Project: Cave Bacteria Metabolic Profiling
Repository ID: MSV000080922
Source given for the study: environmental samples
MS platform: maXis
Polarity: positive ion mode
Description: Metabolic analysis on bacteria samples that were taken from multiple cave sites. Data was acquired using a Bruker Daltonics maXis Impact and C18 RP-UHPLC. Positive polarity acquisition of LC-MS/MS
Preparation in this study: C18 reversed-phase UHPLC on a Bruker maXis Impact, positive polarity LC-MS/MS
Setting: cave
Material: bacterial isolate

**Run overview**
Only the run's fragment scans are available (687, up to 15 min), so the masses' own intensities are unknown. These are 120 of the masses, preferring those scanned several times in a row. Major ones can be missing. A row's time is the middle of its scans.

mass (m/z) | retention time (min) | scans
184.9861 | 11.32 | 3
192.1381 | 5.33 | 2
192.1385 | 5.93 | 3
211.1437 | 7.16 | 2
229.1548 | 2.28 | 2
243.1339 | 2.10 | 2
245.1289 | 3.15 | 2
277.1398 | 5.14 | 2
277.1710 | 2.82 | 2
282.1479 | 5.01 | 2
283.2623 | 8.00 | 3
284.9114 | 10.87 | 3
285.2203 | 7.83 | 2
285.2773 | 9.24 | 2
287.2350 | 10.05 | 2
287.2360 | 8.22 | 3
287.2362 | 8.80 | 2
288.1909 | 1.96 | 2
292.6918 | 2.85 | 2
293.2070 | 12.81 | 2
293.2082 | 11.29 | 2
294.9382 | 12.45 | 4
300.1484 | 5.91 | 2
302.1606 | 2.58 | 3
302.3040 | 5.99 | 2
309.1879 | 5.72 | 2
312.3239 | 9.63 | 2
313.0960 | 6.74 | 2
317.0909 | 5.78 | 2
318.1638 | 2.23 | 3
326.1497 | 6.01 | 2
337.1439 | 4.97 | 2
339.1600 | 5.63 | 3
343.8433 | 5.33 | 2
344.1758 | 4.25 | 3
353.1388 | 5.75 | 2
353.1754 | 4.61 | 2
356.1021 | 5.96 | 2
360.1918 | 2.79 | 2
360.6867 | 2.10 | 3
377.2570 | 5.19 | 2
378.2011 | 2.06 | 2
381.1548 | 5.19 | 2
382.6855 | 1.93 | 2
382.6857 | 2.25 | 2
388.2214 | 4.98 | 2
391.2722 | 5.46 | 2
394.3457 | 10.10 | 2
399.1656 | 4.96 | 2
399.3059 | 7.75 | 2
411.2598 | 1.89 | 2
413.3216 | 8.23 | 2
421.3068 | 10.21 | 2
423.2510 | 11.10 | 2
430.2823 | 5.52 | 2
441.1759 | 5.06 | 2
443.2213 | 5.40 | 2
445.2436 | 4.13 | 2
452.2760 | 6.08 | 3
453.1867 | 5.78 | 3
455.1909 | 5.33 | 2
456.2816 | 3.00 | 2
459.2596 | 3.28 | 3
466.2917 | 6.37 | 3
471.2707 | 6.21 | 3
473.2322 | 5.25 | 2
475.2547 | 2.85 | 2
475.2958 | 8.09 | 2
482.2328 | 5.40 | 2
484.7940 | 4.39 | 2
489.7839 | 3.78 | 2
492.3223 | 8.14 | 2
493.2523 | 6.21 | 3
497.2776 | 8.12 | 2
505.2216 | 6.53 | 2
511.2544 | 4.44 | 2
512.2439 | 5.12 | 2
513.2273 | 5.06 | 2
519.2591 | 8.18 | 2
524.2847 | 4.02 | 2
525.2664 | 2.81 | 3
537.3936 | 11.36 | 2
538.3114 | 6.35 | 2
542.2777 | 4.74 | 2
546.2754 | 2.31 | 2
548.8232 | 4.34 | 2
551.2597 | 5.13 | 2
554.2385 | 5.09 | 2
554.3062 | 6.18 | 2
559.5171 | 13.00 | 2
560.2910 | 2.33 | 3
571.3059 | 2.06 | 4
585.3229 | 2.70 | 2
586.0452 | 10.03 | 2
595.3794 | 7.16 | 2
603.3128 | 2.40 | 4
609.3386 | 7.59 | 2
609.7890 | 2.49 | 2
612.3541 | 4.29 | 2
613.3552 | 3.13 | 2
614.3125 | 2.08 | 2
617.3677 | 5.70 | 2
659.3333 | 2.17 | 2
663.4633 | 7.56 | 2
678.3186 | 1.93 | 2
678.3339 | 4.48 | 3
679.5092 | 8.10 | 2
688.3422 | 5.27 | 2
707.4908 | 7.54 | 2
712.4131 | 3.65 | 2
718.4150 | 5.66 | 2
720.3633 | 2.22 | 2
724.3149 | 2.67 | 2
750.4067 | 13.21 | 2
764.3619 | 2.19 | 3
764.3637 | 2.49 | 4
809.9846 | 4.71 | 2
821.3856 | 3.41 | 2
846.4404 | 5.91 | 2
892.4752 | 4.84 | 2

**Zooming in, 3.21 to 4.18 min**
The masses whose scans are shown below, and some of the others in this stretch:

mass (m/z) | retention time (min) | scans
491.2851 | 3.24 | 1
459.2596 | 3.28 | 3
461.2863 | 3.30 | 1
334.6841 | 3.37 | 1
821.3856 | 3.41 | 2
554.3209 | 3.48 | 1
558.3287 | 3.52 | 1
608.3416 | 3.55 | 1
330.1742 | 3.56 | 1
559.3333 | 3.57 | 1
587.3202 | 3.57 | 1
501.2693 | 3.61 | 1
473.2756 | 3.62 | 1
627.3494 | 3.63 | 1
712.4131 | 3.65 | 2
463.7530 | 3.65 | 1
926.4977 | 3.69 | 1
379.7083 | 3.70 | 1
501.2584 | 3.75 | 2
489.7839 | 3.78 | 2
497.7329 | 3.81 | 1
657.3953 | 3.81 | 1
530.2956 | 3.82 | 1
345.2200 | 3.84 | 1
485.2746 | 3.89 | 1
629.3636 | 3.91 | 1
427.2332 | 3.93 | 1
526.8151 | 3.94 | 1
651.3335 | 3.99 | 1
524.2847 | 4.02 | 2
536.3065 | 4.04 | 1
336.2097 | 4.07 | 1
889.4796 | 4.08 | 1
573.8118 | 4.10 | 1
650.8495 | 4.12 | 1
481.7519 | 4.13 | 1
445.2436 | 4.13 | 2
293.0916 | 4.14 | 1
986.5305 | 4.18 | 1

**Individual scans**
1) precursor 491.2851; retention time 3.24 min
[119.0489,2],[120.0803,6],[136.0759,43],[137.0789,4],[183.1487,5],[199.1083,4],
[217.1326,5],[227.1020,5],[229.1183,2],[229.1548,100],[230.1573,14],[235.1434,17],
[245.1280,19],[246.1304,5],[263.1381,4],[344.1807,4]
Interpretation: C25H39N4O6+; most likely C25H38N4O6 as [M+H]+. No structure assigned. Likely class: Carboxylic acids and derivatives.
Ranked candidates for C25H38N4O6 [M+H]+: tyrosyl-l-valyl-l-prolyl-l-leucine, CC(C)CC(NC(=O)C1CCCN1C(=O)C(NC(=O)C(N)Cc1ccc(O)cc1)C(C)C)C(=O)O, p=0.36 | CCC(C)C(NC(=O)C1CCCN1C(=O)C(NC(=O)C(N)Cc1ccc(O)cc1)C(C)C)C(=O)O (in silico), p=0.10 | other, p=0.54
Assigned peaks: m/z 245.1280 C14H17N2O2+ | m/z 235.1434 C13H19N2O2+ | m/z 229.1548 C11H21N2O3+ | m/z 227.1020 C10H15N2O4+ | m/z 217.1326 C13H17N2O+ | m/z 183.1487 C10H19N2O+ | m/z 136.0759 C8H10NO+ | m/z 120.0803 C8H10N+

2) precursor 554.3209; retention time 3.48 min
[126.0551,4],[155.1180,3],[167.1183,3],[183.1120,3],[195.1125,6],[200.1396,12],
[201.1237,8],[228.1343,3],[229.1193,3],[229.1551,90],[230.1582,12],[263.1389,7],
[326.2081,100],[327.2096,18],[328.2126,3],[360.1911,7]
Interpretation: C26H44N5O8+; most likely C26H43N5O8 as [M+H]+. No structure assigned. Likely class: Polypeptides.
Ranked candidates for C26H43N5O8 [M+H]+: CCC(C)C(NC(=O)C1CCCN1C(=O)C1CCCN1C(=O)C(NC(=O)C(N)CC(=O)O)C(C)CC)C(=O)O (in silico), p=0.08 | CCC(C)C(NC(=O)C(N)CC(=O)O)C(=O)N1CCCC1C(=O)N1CCCC1C(=O)NC(CC(C)C)C(=O)O (in silico), p=0.03 | other, p=0.89
Assigned peaks: m/z 263.1389 C14H19N2O3+ | m/z 229.1551 C11H21N2O3+ | m/z 201.1237 C9H17N2O3+ | m/z 200.1396 C9H18N3O2+ | m/z 195.1125 C10H15N2O2+

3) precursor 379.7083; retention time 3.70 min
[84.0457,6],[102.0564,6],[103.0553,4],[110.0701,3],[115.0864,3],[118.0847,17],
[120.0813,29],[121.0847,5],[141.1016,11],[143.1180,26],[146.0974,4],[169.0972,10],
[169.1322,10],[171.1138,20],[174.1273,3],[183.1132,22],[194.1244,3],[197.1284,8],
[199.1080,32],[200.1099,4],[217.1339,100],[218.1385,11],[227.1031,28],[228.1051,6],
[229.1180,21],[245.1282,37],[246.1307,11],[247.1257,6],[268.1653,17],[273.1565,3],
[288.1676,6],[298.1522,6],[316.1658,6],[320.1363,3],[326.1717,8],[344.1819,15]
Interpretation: By mass alone: 118.0847 C5H12NO2+, 102.0564 C4H8NO2+, 84.0457 C4H6NO+. No confident formula. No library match.

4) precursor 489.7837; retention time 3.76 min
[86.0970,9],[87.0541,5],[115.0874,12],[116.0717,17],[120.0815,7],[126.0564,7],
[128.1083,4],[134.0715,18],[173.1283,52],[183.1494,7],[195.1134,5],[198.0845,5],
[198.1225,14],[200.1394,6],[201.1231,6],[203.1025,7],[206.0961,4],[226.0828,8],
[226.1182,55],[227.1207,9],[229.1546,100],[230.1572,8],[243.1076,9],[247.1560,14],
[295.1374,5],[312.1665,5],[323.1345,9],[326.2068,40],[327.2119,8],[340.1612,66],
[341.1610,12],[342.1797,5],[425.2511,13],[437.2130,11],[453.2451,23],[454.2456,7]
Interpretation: By mass alone: 116.0717 C5H10NO2+, 115.0874 C5H11N2O+, 87.0541 C3H7N2O+, 86.0970 C5H12N+. No confident formula. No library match.

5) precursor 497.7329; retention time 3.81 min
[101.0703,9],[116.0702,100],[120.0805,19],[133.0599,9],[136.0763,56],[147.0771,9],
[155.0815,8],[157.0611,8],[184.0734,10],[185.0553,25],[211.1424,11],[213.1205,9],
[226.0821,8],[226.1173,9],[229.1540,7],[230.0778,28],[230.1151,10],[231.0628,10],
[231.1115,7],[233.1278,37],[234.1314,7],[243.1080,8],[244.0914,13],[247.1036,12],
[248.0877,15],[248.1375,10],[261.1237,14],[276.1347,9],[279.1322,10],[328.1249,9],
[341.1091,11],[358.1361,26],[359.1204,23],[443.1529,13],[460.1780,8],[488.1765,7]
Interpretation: By mass alone: 116.0702 C5H10NO2+, 101.0703 C4H9N2O+. No confident formula. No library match.

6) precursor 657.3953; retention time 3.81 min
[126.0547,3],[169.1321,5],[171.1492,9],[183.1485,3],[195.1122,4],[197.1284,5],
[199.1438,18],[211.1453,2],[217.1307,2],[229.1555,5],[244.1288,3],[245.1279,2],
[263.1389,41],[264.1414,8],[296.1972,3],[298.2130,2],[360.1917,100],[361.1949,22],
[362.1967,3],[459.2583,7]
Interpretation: Likely CC(C)C(N)C(=O)NC(C(=O)NC(C(=O)N1CCCC1C(=O)N1CCCC1C(=O)NC(Cc1ccccc1)C(=O)O)C(C)C)C(C)C or a close isomer (C34H52N6O7, [M+H]+). Likely class: Polypeptides.
Assigned peaks: m/z 263.1389 C14H19N2O3+ | m/z 229.1555 C11H21N2O3+ | m/z 199.1438 C10H19N2O2+ | m/z 197.1284 C10H17N2O2+ | m/z 195.1122 C10H15N2O2+ | m/z 171.1492 C9H19N2O+

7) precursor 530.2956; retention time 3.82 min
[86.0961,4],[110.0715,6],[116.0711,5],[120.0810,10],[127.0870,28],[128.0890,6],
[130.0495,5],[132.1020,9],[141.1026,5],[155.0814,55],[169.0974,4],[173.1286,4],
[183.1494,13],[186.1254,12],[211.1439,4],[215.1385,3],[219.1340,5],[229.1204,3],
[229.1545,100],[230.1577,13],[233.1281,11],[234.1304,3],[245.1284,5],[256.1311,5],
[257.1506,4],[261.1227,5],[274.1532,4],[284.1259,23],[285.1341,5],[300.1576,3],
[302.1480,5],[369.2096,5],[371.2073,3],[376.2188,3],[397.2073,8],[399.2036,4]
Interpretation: [M+H]+ of C27H39N5O6; a weak lead is CCC(C)C(NC(=O)C1CCCN1C(=O)C(Cc1ccccc1)NC(=O)C1CCCN1C(=O)CN)C(=O)O or something close to it.
Ranked candidates for C27H39N5O6 [M+H]+: CCC(C)C(NC(=O)C1CCCN1C(=O)C(Cc1ccccc1)NC(=O)C1CCCN1C(=O)CN)C(=O)O, p=0.29 | CC(C)CC(NC(=O)C1CCCN1C(=O)C(Cc1ccccc1)NC(=O)C1CCCN1C(=O)CN)C(=O)O, p=0.17 | other, p=0.54
Assigned peaks: m/z 261.1227 C14H17N2O3+ | m/z 245.1284 C14H17N2O2+ | m/z 233.1281 C13H17N2O2+ | m/z 229.1545 C11H21N2O3+ | m/z 219.1340 C9H19N2O4+ | m/z 183.1494 C10H19N2O+ | m/z 173.1286 C8H17N2O2+ | m/z 169.0974 C8H13N2O2+ | m/z 155.0814 C7H11N2O2+ | m/z 141.1026 C7H13N2O+ | m/z 132.1020 C6H14NO2+ | m/z 130.0495 C5H8NO3+ | m/z 127.0870 C6H11N2O+ | m/z 120.0810 C8H10N+ | m/z 116.0711 C5H10NO2+ | m/z 110.0715 C5H8N3+

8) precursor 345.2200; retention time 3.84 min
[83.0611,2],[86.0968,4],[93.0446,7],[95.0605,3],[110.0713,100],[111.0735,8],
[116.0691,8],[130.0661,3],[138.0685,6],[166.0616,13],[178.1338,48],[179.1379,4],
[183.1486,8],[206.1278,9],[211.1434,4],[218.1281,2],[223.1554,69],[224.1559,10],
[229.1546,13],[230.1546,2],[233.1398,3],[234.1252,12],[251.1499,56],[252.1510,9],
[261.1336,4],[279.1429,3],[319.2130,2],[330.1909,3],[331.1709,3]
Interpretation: Likely magnesium adduct ion: MgC13H34N2O5Na+.

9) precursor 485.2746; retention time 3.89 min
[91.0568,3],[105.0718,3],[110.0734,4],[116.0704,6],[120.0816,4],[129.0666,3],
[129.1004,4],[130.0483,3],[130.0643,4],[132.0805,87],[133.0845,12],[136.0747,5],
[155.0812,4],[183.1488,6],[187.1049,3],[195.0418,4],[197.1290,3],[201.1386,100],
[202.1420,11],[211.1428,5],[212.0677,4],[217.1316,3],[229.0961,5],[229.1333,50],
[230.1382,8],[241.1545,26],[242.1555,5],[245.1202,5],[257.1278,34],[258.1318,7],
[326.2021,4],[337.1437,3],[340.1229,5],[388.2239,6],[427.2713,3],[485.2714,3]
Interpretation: C26H37N4O5+; most likely C26H36N4O5 as [M+H]+. No structure assigned. Likely class: Carboxylic acids and derivatives.
Assigned peaks: m/z 485.2714 C26H37N4O5+ (precursor) | m/z 388.2239 C21H30N3O4+ (loss of C5H7NO) | m/z 257.1278 C15H17N2O2+ | m/z 241.1545 C12H21N2O3+ | m/z 229.1333 C14H17N2O+ | m/z 229.0961 C13H13N2O2+ | m/z 211.1428 C11H19N2O2+ | m/z 201.1386 C13H17N2+ | m/z 183.1488 C10H19N2O+ | m/z 136.0747 C8H10NO+ | m/z 132.0805 C9H10N+ | m/z 116.0704 C5H10NO2+

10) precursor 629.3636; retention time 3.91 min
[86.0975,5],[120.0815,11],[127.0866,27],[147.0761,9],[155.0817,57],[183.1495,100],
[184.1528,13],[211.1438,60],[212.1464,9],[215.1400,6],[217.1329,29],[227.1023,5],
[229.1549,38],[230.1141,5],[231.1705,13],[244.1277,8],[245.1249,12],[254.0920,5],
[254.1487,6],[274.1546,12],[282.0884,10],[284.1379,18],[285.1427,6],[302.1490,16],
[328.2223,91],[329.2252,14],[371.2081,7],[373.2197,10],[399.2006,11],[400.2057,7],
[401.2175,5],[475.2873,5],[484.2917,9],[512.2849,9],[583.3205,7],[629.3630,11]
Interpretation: [M+H]+ of C32H48N6O7; a weak lead is CCC(C)C(NC(=O)C1CCCN1C(=O)C(Cc1ccccc1)NC(=O)C1CCCN1C(=O)CN)C(=O)NC(C(=O)O)C(C)C or something close to it. Likely class: Polypeptides.
Ranked candidates for C32H48N6O7 [M+H]+: CCC(C)C(NC(=O)C1CCCN1C(=O)C(Cc1ccccc1)NC(=O)C1CCCN1C(=O)CN)C(=O)NC(C(=O)O)C(C)C, p=0.42 | CC(C)CC(NC(=O)C1CCCN1C(=O)C(Cc1ccccc1)NC(=O)C1CCCN1C(=O)CN)C(=O)NC(C(=O)O)C(C)C (in silico), p=0.07 | other, p=0.51
Assigned peaks: m/z 629.3630 C32H49N6O7+ (precursor) | m/z 583.3205 C30H43N6O6+ (loss of C2H6O) | m/z 512.2849 C27H38N5O5+ | m/z 400.2057 C18H30N3O7+ | m/z 274.1546 C15H20N3O2+ | m/z 254.0920 C14H12N3O2+ | m/z 245.1249 C9H17N4O4+ | m/z 231.1705 C11H23N2O3+ | m/z 230.1141 C9H16N3O4+ | m/z 229.1549 C11H21N2O3+ | m/z 217.1329 C13H17N2O+ | m/z 215.1400 C10H19N2O3+ | m/z 211.1438 C11H19N2O2+ | m/z 183.1495 C10H19N2O+ | m/z 155.0817 C7H11N2O2+ | m/z 147.0761 C5H11N2O3+ | m/z 127.0866 C6H11N2O+ | m/z 120.0815 C8H10N+ | m/z 86.0975 C5H12N+

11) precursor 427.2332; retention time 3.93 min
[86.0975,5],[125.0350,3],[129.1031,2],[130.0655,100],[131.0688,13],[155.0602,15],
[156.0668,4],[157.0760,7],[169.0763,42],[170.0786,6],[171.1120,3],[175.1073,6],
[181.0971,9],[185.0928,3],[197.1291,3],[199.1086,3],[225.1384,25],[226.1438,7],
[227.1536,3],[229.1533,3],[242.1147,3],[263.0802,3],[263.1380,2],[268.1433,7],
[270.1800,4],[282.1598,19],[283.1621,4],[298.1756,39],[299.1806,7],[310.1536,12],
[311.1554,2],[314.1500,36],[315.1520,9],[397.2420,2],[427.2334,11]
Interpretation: By mass alone: 86.0975 C5H12N+. Formula candidates: C23H31N4O4+ 0.20. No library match.

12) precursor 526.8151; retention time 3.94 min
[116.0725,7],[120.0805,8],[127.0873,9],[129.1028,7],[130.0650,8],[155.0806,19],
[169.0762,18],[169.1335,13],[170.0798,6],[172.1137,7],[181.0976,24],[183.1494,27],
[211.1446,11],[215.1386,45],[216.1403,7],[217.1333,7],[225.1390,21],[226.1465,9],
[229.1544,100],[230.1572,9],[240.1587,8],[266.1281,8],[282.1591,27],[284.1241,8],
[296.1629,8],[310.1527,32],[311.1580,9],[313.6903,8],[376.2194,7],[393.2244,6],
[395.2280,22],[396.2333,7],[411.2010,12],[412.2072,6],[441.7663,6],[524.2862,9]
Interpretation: By mass alone: 116.0725 C5H10NO2+. No confident formula. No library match.

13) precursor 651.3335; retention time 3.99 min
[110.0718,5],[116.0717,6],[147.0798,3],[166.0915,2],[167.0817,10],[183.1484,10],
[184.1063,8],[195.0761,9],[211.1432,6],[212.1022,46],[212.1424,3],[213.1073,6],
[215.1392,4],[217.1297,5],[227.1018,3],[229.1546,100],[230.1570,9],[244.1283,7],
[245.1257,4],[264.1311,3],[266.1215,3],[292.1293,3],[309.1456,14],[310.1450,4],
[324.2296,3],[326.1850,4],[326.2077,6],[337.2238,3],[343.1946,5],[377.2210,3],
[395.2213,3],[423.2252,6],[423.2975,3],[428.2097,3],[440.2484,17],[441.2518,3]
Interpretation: C30H47N6O10+; most likely C30H46N6O10 as [M+H]+. No structure assigned. This scan alone may not settle the call.
Assigned peaks: m/z 326.2077 C16H28N3O4+ | m/z 245.1257 C9H17N4O4+ | m/z 229.1546 C11H21N2O3+ | m/z 217.1297 C8H17N4O3+ | m/z 212.1022 C9H14N3O3+ | m/z 211.1432 C11H19N2O2+ | m/z 195.0761 C9H11N2O3+ | m/z 183.1484 C10H19N2O+ | m/z 167.0817 C8H11N2O2+ | m/z 116.0717 C5H10NO2+ | m/z 110.0718 C5H8N3+

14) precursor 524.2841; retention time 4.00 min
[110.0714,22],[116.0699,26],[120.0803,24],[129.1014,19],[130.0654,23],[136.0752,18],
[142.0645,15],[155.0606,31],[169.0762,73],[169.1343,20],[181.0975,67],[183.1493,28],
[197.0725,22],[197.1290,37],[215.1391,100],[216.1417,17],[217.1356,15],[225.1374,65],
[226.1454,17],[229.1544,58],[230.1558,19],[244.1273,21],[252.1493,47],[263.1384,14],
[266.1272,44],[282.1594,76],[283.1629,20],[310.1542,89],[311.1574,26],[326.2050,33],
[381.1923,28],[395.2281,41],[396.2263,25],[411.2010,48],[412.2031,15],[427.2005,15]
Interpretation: By mass alone: 116.0699 C5H10NO2+. No confident formula. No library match.

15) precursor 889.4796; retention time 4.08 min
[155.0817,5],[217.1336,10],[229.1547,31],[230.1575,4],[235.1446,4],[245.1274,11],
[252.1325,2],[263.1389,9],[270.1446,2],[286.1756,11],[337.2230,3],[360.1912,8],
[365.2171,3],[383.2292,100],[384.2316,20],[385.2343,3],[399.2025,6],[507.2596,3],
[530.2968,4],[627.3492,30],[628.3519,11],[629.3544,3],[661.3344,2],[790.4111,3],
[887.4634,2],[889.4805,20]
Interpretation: [M+H]+ of C46H64N8O10; a weak lead is CCC(C)C(NC(=O)C1CCCN1C(=O)CNC(=O)C1CCCN1C(=O)C(Cc1ccccc1)NC(=O)C1CCCN1C(=O)C(Cc1ccc(O)cc1)NC(=O)C(N)C(C)C)C(=O)O or something close to it. Likely class: Carboxylic acids and derivatives.
Ranked candidates for C46H64N8O10 [M+H]+: CCC(C)C(NC(=O)C1CCCN1C(=O)CNC(=O)C1CCCN1C(=O)C(Cc1ccccc1)NC(=O)C1CCCN1C(=O)C(Cc1ccc(O)cc1)NC(=O)C(N)C(C)C)C(=O)O, p=0.38 | other, p=0.62
Assigned peaks: m/z 889.4805 C46H65N8O10+ (precursor) | m/z 235.1446 C13H19N2O2+ | m/z 217.1336 C13H17N2O+ | m/z 155.0817 C7H11N2O2+

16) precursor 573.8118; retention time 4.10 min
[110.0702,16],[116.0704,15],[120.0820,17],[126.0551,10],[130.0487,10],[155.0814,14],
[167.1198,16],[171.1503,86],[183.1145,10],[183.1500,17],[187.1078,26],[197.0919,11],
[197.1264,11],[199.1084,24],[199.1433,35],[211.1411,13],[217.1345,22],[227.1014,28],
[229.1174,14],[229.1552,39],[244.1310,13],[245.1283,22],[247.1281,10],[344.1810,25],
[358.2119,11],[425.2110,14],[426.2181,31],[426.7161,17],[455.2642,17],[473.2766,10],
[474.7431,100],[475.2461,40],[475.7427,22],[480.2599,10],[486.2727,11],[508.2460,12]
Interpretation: By mass alone: 167.1198 C9H15N2O+, 116.0704 C5H10NO2+. No confident formula. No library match.

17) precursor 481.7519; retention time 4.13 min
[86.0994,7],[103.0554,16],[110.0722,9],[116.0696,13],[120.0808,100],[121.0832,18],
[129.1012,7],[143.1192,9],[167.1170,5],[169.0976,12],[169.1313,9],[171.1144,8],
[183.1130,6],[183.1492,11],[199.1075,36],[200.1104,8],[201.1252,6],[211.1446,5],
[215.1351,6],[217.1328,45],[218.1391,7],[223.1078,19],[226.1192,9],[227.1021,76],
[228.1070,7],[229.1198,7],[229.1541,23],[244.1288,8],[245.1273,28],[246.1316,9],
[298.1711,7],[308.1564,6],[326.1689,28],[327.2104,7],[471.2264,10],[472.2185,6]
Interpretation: By mass alone: 116.0696 C5H10NO2+. No confident formula. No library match.

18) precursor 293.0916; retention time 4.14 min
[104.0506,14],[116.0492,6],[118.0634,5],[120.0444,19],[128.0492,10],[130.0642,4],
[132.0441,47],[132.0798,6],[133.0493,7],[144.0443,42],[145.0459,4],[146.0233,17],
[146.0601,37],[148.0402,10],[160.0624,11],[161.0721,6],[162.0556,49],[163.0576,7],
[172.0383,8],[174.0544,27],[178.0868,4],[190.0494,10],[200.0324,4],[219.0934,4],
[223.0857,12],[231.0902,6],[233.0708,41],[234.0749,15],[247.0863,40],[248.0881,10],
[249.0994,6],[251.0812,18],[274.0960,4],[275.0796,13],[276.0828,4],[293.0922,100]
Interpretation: C17H13N2O3+; most likely C17H12N2O3 as [M+H]+. No structure assigned.
Ranked candidates: O=C1CC2(O)c3ccccc3N3C(=O)c4ccccc4N1C32 as [M+H]+, p=0.18 | 2-[(2,5-dioxo-1-phenylpyrrolidin-3-yl)amino]benzoic acid, O=C(O)c1ccccc1NC1CC(=O)N(c2ccccc2)C1=O as [M+H-H2O]+, p=0.07 | 3-(1,2-benzoxazol-3-yl)-1-phenylpyrrolidine-2,5-dione, O=C1CC(c2noc3ccccc23)C(=O)N1c1ccccc1 as [M+H]+, p=0.04 | other, p=0.71
Assigned peaks: m/z 293.0922 C17H13N2O3+ (precursor) | m/z 275.0796 C17H11N2O2+ (loss of H2O) | m/z 251.0812 C15H11N2O2+ (loss of C2H2O) | m/z 247.0863 C16H11N2O+ (loss of CH2O2) | m/z 233.0708 C15H9N2O+ (loss of C2H4O2) | m/z 231.0902 C16H11N2+ (loss of CH2O3) | m/z 223.0857 C14H11N2O+ (loss of C3H2O2) | m/z 219.0934 C15H11N2+ (loss of C2H2O3) | m/z 200.0324 C11H6NO3+ (loss of C6H7N) | m/z 190.0494 C10H8NO3+ | m/z 174.0544 C10H8NO2+ | m/z 172.0383 C10H6NO2+ | m/z 162.0556 C9H8NO2+ | m/z 161.0721 C9H9N2O+ | m/z 148.0402 C8H6NO2+ | m/z 146.0601 C9H8NO+ | m/z 144.0443 C9H6NO+ | m/z 132.0441 C8H6NO+ | m/z 130.0642 C9H8N+ | m/z 128.0492 C9H6N+ | m/z 120.0444 C7H6NO+ | m/z 118.0634 C8H8N+ | m/z 116.0492 C8H6N+ | m/z 104.0506 C7H6N+

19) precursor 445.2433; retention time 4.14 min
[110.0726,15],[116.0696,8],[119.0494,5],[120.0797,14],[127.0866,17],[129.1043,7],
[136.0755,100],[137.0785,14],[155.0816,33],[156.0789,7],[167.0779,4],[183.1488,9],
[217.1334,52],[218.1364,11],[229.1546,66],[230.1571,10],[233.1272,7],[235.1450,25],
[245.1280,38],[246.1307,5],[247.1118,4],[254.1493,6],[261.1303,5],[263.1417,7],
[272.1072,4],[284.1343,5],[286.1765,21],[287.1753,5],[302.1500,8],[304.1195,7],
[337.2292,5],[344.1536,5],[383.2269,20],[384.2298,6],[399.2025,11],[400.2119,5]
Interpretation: Neutral losses: C2H6O to 399.2025. By mass alone: 116.0696 C5H10NO2+. No confident formula. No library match.

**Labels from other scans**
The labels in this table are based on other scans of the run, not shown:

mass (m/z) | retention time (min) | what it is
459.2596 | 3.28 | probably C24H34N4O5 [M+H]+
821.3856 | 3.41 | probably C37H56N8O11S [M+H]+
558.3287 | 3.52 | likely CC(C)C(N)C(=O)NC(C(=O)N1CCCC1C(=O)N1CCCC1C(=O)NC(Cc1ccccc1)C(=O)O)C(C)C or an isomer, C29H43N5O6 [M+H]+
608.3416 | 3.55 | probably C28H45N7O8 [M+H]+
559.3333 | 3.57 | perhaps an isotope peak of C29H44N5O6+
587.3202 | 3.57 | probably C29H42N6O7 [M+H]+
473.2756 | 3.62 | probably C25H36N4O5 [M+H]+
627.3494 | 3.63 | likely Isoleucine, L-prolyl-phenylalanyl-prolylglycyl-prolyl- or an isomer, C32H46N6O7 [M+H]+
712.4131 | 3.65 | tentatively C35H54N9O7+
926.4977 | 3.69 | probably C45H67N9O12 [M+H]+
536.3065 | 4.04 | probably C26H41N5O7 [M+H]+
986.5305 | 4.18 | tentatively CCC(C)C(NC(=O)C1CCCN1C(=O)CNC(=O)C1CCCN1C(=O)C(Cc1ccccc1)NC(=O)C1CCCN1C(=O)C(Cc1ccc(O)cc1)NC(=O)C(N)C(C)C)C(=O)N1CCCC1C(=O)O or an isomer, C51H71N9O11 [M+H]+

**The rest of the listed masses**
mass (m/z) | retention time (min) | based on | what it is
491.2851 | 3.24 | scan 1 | probably C25H38N4O6 [M+H]+
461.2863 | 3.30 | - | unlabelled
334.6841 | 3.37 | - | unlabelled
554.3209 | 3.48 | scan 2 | probably C26H43N5O8 [M+H]+
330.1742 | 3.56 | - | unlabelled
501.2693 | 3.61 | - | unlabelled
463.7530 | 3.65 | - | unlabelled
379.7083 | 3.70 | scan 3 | unlabelled
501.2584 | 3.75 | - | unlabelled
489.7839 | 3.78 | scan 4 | unlabelled
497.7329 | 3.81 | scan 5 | unlabelled
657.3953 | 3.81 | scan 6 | likely CC(C)C(N)C(=O)NC(C(=O)NC(C(=O)N1CCCC1C(=O)N1CCCC1C(=O)NC(Cc1ccccc1)C(=O)O)C(C)C)C(C)C or an isomer, C34H52N6O7 [M+H]+
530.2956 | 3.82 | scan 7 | tentatively CCC(C)C(NC(=O)C1CCCN1C(=O)C(Cc1ccccc1)NC(=O)C1CCCN1C(=O)CN)C(=O)O or an isomer, C27H39N5O6 [M+H]+
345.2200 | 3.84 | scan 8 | probably a magnesium adduct ion
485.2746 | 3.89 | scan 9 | probably C26H36N4O5 [M+H]+
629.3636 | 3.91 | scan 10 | tentatively CCC(C)C(NC(=O)C1CCCN1C(=O)C(Cc1ccccc1)NC(=O)C1CCCN1C(=O)CN)C(=O)NC(C(=O)O)C(C)C or an isomer, C32H48N6O7 [M+H]+
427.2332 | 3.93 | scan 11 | unlabelled
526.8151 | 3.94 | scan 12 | unlabelled
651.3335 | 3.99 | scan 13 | probably C30H46N6O10 [M+H]+
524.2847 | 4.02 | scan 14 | unlabelled
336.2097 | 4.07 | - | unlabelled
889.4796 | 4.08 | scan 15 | tentatively CCC(C)C(NC(=O)C1CCCN1C(=O)CNC(=O)C1CCCN1C(=O)C(Cc1ccccc1)NC(=O)C1CCCN1C(=O)C(Cc1ccc(O)cc1)NC(=O)C(N)C(C)C)C(=O)O or an isomer, C46H64N8O10 [M+H]+
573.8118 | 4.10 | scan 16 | unlabelled
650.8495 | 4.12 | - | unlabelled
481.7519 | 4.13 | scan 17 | unlabelled
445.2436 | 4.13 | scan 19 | unlabelled
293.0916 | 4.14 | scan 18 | probably C17H12N2O3 [M+H]+